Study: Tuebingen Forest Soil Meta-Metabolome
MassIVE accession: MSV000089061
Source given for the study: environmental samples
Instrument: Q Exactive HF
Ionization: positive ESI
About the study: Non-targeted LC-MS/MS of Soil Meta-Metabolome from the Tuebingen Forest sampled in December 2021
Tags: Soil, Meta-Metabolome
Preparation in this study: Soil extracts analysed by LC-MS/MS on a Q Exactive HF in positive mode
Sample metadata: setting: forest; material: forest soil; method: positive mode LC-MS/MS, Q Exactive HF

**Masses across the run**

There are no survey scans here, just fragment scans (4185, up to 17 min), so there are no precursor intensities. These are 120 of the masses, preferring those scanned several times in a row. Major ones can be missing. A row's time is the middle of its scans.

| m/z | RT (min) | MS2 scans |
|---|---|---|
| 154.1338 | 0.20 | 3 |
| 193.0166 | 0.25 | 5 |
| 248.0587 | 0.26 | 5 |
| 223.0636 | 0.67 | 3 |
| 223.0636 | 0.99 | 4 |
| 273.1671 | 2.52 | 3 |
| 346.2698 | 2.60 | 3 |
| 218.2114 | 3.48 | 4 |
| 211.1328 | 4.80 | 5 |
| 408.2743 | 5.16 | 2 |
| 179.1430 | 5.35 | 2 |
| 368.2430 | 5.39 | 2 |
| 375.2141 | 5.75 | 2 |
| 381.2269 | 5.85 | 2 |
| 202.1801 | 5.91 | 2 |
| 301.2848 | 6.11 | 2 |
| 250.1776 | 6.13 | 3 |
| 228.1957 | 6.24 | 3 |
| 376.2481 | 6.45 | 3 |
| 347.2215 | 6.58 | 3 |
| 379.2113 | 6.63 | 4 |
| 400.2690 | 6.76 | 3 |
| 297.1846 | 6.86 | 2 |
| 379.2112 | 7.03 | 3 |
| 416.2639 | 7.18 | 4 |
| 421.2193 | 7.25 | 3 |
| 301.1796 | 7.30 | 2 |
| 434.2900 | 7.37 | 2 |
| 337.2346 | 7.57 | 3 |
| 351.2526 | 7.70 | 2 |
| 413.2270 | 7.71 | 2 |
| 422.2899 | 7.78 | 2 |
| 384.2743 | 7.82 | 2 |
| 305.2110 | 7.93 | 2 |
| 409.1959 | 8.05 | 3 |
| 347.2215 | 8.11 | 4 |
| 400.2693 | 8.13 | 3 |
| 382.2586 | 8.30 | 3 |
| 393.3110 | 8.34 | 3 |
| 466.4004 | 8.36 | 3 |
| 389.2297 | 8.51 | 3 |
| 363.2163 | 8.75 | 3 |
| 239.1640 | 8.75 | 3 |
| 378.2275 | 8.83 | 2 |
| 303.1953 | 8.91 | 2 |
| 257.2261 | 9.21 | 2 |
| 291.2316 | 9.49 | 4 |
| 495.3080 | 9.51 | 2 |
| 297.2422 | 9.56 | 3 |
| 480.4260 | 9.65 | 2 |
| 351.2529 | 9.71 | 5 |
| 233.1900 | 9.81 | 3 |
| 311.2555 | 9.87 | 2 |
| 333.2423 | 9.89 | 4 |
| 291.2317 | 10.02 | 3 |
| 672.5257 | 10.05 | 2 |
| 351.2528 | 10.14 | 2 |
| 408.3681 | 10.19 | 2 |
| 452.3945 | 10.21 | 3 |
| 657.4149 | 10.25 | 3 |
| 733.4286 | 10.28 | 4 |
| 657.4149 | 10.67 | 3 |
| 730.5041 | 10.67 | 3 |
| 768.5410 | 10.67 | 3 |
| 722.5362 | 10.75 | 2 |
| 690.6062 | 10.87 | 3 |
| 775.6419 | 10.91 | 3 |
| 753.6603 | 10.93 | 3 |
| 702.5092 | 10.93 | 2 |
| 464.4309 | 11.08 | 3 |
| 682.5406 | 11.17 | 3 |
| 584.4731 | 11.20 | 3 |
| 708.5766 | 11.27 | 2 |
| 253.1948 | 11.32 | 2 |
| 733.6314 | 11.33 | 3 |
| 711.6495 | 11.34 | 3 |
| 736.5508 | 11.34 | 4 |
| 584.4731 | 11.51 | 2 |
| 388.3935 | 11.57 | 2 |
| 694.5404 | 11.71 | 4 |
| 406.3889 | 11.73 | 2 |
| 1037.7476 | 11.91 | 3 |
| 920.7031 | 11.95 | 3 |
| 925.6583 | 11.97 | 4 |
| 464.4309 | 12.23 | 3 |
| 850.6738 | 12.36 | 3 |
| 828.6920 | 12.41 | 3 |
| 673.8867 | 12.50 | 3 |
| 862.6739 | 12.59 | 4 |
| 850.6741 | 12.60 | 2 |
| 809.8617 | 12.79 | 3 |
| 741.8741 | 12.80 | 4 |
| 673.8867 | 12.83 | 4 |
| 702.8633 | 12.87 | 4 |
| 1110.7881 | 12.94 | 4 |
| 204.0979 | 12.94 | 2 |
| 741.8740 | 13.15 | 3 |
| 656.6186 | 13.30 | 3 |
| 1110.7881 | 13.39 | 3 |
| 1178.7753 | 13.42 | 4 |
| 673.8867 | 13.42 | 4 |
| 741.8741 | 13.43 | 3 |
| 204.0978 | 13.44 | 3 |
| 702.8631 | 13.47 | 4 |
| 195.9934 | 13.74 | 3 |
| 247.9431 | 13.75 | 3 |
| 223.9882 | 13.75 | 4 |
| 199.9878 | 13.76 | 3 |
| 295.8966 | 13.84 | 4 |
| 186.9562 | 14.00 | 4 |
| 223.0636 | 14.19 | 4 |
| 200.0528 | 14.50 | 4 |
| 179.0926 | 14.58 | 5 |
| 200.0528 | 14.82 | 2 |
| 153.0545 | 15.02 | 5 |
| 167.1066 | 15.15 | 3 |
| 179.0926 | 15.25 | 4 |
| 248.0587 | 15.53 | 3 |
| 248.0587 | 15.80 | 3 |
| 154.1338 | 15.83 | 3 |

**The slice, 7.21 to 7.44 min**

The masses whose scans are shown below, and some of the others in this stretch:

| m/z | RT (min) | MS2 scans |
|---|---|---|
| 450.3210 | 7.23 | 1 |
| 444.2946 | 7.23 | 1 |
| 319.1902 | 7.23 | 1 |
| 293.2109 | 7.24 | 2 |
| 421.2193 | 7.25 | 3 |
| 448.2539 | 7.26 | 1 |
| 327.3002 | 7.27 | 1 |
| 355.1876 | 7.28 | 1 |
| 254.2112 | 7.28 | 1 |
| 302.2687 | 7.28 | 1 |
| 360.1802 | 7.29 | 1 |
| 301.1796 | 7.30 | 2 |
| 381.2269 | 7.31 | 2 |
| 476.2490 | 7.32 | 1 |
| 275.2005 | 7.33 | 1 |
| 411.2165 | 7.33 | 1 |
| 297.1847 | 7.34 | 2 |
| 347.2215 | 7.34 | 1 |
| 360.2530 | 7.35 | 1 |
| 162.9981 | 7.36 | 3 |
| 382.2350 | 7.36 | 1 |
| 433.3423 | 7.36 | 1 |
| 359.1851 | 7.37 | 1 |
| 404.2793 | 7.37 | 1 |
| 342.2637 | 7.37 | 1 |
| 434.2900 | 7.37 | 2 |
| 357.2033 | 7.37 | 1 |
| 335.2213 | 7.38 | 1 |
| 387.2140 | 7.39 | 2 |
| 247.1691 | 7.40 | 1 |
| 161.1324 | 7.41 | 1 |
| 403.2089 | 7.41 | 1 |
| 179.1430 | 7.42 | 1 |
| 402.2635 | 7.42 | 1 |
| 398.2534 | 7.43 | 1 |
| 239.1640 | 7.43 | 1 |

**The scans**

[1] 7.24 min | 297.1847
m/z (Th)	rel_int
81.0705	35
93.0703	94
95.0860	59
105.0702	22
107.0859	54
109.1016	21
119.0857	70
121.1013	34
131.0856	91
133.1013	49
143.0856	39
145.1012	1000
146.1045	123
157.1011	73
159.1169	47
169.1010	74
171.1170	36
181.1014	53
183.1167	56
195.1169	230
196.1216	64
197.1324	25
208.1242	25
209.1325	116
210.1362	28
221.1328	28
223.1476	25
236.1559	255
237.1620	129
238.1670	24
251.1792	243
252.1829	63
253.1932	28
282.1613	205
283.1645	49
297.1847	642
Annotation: Ion formula C20H25O2+; adduct and structure open.
Assigned peaks: 93.0703 C7H9+ | 95.0860 C7H11+ | 107.0859 C8H11+ | 119.0857 C9H11+ | 131.0856 C10H11+ | 145.1012 C11H13+ | 157.1011 C12H13+ | 159.1169 C12H15+ | 169.1010 C13H13+ | 181.1014 C14H13+ | 183.1167 C14H15+ | 195.1169 C15H15+ | 209.1325 C16H17+ loss of C4H8O2 | 236.1559 C18H20+• | 251.1792 C19H23+ loss of CH2O2 | 282.1613 C19H22O2+• | 297.1847 C20H25O2+ precursor

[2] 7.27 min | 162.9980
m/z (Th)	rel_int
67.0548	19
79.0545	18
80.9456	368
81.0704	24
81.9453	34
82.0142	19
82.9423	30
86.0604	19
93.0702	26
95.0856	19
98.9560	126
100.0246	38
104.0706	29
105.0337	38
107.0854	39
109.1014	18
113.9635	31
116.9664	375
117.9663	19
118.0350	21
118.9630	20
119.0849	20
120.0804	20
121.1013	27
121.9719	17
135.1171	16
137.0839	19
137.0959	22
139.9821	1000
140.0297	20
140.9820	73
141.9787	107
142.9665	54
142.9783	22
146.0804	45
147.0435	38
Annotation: Likely inorganic or metal-containing ion.

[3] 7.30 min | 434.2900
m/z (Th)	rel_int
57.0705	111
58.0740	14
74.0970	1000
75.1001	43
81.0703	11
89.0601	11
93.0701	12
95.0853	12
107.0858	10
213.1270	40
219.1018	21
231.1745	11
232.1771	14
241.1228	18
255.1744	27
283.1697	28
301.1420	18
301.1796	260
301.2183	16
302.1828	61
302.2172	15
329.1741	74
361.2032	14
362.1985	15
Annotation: Ion formula probably C25H40NO5+. This scan alone may not settle the call.
Possible structures for C25H36O5 [M+NH4]+ (probability): manoalide, CC(=CCCC1=CCC(C2=CC(=O)OC2O)OC1O)CCC1=C(C)CCCC1(C)C 0.08 | CC(=CCCC(C=O)=CCC(O)C1=CC(=O)OC1O)CCC1=C(C)CCCC1(C)C 0.08 | something else 0.84
Assigned peaks: 57.0705 C4H9+ | 74.0970 C4H12N+ | 301.1796 C19H25O3+

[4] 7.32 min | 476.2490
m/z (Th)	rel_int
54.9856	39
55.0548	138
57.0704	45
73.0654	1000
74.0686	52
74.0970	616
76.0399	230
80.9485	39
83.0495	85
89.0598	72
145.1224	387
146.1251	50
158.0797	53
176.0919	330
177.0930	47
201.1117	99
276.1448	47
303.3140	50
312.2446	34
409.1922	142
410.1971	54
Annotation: Ion formula probably C22H38NO10+.
Assigned peaks: 55.0548 C4H7+ | 57.0704 C4H9+ | 73.0654 C4H9O+ | 74.0970 C4H12N+ | 76.0399 C2H6NO2+ | 83.0495 C5H7O+ | 89.0598 C4H9O2+ | 145.1224 C8H17O2+ | 176.0919 C7H14NO4+ | 201.1117 C10H17O4+ | 276.1448 C12H22NO6+

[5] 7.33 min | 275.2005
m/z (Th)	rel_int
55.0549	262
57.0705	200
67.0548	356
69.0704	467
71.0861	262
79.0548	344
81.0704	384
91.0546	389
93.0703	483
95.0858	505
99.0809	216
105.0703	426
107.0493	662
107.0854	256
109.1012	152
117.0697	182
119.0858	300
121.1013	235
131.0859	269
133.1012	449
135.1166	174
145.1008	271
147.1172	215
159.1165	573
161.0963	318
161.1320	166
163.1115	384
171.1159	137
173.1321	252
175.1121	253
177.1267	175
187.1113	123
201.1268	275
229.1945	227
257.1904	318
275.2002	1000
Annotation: Ion formula C18H27O2+; adduct and structure open.
Assigned peaks: 55.0549 C4H7+ | 57.0705 C4H9+ | 67.0548 C5H7+ | 69.0704 C5H9+ | 71.0861 C5H11+ | 79.0548 C6H7+ | 81.0704 C6H9+ | 91.0546 C7H7+ | 93.0703 C7H9+ | 95.0858 C7H11+ | 99.0809 C6H11O+ | 105.0703 C8H9+ | 107.0493 C7H7O+ | 107.0854 C8H11+ | 109.1012 C8H13+ | 117.0697 C9H9+ | 119.0858 C9H11+ | 131.0859 C10H11+ | 135.1166 C10H15+ | 145.1008 C11H13+ | 147.1172 C11H15+ | 159.1165 C12H15+ | 161.0963 C11H13O+ | 161.1320 C12H17+ | 163.1115 C11H15O+ | 173.1321 C13H17+ | 175.1121 C12H15O+ | 177.1267 C12H17O+ loss of C6H10O | 187.1113 C13H15O+ loss of C5H12O | 201.1268 C14H17O+ loss of C4H10O | 229.1945 C17H25+ loss of CH2O2 | 257.1904 C18H25O+ loss of H2O | 275.2002 C18H27O2+ precursor

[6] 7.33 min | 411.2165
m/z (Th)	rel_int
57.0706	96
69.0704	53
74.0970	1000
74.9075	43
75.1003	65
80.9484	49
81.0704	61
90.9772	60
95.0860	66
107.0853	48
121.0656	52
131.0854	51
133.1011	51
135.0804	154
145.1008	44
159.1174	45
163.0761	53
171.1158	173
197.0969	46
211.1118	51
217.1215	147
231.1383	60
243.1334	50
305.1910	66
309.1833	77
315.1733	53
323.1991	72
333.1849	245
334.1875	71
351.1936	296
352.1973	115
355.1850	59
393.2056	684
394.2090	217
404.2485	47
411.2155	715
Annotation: Mass differences fit H2O to 393.2056. Low-mass fragments fit 135.0804 C9H11O+, 131.0854 C10H11+, 95.0860 C7H11+, 81.0704 C6H9+, 74.0970 C4H12N+.

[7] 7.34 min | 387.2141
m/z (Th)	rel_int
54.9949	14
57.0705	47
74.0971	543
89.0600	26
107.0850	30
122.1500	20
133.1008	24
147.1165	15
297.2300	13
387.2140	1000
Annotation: Ion formula probably C21H32NaO5+. This scan alone may not settle the call.

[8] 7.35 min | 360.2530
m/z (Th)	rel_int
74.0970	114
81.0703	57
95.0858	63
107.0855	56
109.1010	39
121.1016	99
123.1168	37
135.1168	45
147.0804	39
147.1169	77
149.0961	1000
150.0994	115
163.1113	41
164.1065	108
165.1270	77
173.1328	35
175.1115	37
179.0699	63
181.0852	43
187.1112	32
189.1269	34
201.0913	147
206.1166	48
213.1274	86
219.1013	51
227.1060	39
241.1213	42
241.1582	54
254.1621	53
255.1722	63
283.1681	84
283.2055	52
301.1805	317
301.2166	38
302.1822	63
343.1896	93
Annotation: Ion formula C22H34NO3+; adduct and structure open.
Possible structures for C22H30O3 [M+NH4]+ (probability): CC(=O)Oc1cc2c(cc1C(C)C)CCC1C(C)(C=O)CCCC21C (in silico) 0.04 | CC(=O)Oc1cc2c(cc1C(C)C)CCC1C(C)(C)C(=O)CCC21C 0.03 | CC(=O)Oc1ccc2c(c1C(C)C)CCC1C(C)(C)C(=O)CCC21C 0.03 | something else 0.90
Assigned peaks: 81.0703 C6H9+ | 95.0858 C7H11+ | 107.0855 C8H11+ | 135.1168 C10H15+ | 147.1169 C11H15+ | 149.0961 C10H13O+ | 163.1113 C11H15O+ | 164.1065 C10H14NO+ | 165.1270 C11H17O+ | 179.0699 C10H11O3+ | 181.0852 C10H13O3+ | 201.0913 C13H13O2+ | 213.1274 C15H17O+ | 219.1013 C13H15O3+ | 241.1582 C17H21O+ | 283.2055 C20H27O+ loss of C2H7NO2 | 301.1805 C19H25O3+ loss of C3H9N

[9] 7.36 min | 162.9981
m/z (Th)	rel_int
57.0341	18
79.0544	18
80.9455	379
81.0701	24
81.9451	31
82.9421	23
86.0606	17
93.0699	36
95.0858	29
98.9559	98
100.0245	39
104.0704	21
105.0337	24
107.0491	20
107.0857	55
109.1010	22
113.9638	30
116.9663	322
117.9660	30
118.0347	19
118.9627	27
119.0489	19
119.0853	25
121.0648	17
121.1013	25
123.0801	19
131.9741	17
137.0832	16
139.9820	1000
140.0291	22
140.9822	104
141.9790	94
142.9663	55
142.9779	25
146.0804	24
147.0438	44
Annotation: Likely inorganic or metal-containing ion.

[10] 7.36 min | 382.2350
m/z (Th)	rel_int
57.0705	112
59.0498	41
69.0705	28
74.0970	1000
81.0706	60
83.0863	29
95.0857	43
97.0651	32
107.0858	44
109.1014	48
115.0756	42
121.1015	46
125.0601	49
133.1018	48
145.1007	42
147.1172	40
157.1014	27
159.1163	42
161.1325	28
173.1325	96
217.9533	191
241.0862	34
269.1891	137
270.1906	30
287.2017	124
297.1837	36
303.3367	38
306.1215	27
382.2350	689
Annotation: Ion C22H33NNaO3+, likely [M+Na]+ of C22H33NO3; structure open.
Possible structures for C22H33NO3 [M+Na]+ (probability): CC(=O)NC1CCC2(C)C(=CCC3C2CCC2(C)C(C(=O)O)CCC32)C1 0.16 | CC1(C(=O)O)CCCC2(C)C3CC4C#CC3(CCC12)CC4C[N+](C)(C)[O-] 0.09 | something else 0.75
Assigned peaks: 57.0705 C4H9+ | 59.0498 C3H7O+ | 74.0970 C4H12N+ | 81.0706 C6H9+ | 95.0857 C7H11+ | 107.0858 C8H11+ | 109.1014 C8H13+ | 115.0756 C6H11O2+ | 125.0601 C7H9O2+ | 145.1007 C11H13+ | 159.1163 C12H15+ | 173.1325 C13H17+ | 287.2017 C19H27O2+ loss of C3H6NNaO | 382.2350 C22H33NNaO3+ precursor

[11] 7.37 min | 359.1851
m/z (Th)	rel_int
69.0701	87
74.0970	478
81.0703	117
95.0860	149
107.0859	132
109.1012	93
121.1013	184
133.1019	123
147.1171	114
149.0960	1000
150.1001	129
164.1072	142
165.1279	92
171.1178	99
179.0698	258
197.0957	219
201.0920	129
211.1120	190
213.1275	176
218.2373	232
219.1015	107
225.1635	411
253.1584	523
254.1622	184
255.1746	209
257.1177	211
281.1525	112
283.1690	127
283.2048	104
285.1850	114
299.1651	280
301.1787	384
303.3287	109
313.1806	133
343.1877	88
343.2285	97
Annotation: Ion C21H27O5+, likely [M+H]+ of C21H26O5; structure open.
Assigned peaks: 69.0701 C5H9+ | 81.0703 C6H9+ | 95.0860 C7H11+ | 107.0859 C8H11+ | 109.1012 C8H13+ | 147.1171 C11H15+ | 149.0960 C10H13O+ | 165.1279 C11H17O+ | 171.1178 C13H15+ | 179.0698 C10H11O3+ | 197.0957 C14H13O+ | 201.0920 C13H13O2+ | 211.1120 C15H15O+ | 213.1275 C15H17O+ | 219.1015 C13H15O3+ | 225.1635 C17H21+ | 253.1584 C18H21O+ | 255.1746 C18H23O+ | 257.1177 C16H17O3+ | 283.1690 C19H23O2+ loss of C2H4O3 | 285.1850 C19H25O2+ loss of C2H2O3 | 299.1651 C19H23O3+ loss of C2H4O2 | 313.1806 C20H25O3+ loss of CH2O2

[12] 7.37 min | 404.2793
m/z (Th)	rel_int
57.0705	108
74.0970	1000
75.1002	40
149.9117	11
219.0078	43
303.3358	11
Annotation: Ion formula C24H38NO4+; adduct and structure open. This scan alone may not settle the call.
Assigned peaks: 57.0705 C4H9+

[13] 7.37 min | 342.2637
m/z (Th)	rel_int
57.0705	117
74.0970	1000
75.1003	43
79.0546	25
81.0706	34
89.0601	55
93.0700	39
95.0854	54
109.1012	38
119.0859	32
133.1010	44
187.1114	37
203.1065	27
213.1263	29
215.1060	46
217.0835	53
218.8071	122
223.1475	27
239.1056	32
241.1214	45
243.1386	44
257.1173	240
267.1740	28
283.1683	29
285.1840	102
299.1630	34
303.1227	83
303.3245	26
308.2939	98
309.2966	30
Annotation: Ion formula probably C19H36NO4+.
Assigned peaks: 57.0705 C4H9+ | 74.0970 C4H12N+ | 95.0854 C7H11+

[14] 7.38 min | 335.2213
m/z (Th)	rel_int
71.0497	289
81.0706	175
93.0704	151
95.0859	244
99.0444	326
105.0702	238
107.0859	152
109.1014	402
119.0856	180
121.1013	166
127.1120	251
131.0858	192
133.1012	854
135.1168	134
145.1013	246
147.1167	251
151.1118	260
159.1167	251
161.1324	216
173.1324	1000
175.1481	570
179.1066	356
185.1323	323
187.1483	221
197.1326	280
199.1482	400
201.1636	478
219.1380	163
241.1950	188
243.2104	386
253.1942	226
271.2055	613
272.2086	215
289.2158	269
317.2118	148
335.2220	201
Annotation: Ion C20H31O4+, likely [M+H]+ of C20H30O4; structure open.
Assigned peaks: 71.0497 C4H7O+ | 81.0706 C6H9+ | 93.0704 C7H9+ | 95.0859 C7H11+ | 99.0444 C5H7O2+ | 105.0702 C8H9+ | 107.0859 C8H11+ | 109.1014 C8H13+ | 119.0856 C9H11+ | 127.1120 C8H15O+ | 131.0858 C10H11+ | 135.1168 C10H15+ | 145.1013 C11H13+ | 147.1167 C11H15+ | 151.1118 C10H15O+ | 159.1167 C12H15+ | 161.1324 C12H17+ | 173.1324 C13H17+ | 175.1481 C13H19+ | 179.1066 C11H15O2+ | 185.1323 C14H17+ | 187.1483 C14H19+ | 199.1482 C15H19+ | 201.1636 C15H21+ | 219.1380 C14H19O2+ | 241.1950 C18H25+ loss of C2H6O4 | 243.2104 C18H27+ loss of C2H4O4 | 271.2055 C19H27O+ loss of CH2O2 + H2O | 289.2158 C19H29O2+ loss of CH2O2 | 317.2118 C20H29O3+ loss of H2O | 335.2220 C20H31O4+ precursor

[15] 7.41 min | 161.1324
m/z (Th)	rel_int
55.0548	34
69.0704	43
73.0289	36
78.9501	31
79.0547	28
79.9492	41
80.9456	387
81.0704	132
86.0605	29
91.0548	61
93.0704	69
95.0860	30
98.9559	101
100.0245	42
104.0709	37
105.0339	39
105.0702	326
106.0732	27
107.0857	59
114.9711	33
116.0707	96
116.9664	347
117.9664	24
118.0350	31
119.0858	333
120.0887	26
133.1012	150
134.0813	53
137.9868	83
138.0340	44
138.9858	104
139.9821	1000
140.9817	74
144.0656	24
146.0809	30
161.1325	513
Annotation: Ion formula C12H17+; adduct and structure open. Much of the strong signal is not assigned to this ion.

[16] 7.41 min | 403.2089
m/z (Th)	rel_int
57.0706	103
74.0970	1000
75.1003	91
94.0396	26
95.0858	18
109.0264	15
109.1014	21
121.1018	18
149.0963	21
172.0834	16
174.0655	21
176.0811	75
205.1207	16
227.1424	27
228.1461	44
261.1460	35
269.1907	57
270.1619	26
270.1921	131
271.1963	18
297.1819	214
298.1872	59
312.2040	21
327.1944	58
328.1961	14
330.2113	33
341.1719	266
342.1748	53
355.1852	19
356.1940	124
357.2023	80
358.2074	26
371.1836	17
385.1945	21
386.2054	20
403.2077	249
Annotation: Ion formula C21H32NaO6+; adduct and structure open. This ion alone may not settle the call.

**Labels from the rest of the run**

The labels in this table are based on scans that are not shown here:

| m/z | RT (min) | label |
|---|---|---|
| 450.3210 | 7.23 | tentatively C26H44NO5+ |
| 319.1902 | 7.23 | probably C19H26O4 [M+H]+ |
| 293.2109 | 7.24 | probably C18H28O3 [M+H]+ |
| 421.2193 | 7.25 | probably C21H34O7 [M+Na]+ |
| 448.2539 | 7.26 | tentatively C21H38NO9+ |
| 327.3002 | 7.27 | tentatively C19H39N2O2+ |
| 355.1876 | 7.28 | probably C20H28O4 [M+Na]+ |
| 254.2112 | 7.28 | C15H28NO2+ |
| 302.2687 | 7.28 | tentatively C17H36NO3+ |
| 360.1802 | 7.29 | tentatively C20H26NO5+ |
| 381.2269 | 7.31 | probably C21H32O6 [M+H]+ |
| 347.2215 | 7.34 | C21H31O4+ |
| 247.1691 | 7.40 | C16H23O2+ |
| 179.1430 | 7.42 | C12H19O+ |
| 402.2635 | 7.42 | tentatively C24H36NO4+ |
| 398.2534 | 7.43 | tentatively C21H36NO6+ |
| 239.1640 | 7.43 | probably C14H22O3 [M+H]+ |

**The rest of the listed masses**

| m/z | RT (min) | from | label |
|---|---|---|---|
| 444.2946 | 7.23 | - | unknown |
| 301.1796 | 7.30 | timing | probably [M+H-H2O]+ of the molecule that gives 319.1902 (C19H26O4) |
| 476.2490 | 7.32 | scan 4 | tentatively C22H38NO10+ |
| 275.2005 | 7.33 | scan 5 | C18H27O2+ |
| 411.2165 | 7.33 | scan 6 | unknown |
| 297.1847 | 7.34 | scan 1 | C20H25O2+ |
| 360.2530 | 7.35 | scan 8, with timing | probably [M+H]+ of the molecule that gives 382.2350 (C22H33NO3) |
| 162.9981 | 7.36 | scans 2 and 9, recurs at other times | probably an inorganic or metal-containing ion (perhaps background, or a peak's tail) |
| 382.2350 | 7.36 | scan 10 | probably C22H33NO3 [M+Na]+ |
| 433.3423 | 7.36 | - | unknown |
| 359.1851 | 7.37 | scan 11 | probably C21H26O5 [M+H]+ |
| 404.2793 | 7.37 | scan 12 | probably C24H38NO4+ |
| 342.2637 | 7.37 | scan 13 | tentatively C19H36NO4+ |
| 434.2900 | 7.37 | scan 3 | tentatively C25H40NO5+ |
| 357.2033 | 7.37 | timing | probably [M+Na]+ of the molecule that gives 335.2213 (C20H30O4) |
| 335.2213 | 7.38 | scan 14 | probably C20H30O4 [M+H]+ |
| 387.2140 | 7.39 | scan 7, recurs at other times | tentatively C21H32NaO5+ (perhaps background, or a peak's tail) |
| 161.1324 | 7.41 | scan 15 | probably C12H17+ (the spectrum may be mixed) |
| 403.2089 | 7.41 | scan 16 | probably C21H32NaO6+ |

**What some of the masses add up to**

- At 7.23 min, 2 masses probably come from one molecule, C19H26O4: 319.1902 [M+H]+ and 301.1796 [M+H-H2O]+.
- At 7.36 min, 2 masses probably come from one molecule, C22H33NO3: 382.2350 [M+Na]+ and 360.2530 [M+H]+.
- At 7.38 min, 2 masses probably come from one molecule, C20H30O4: 335.2213 [M+H]+ and 357.2033 [M+Na]+.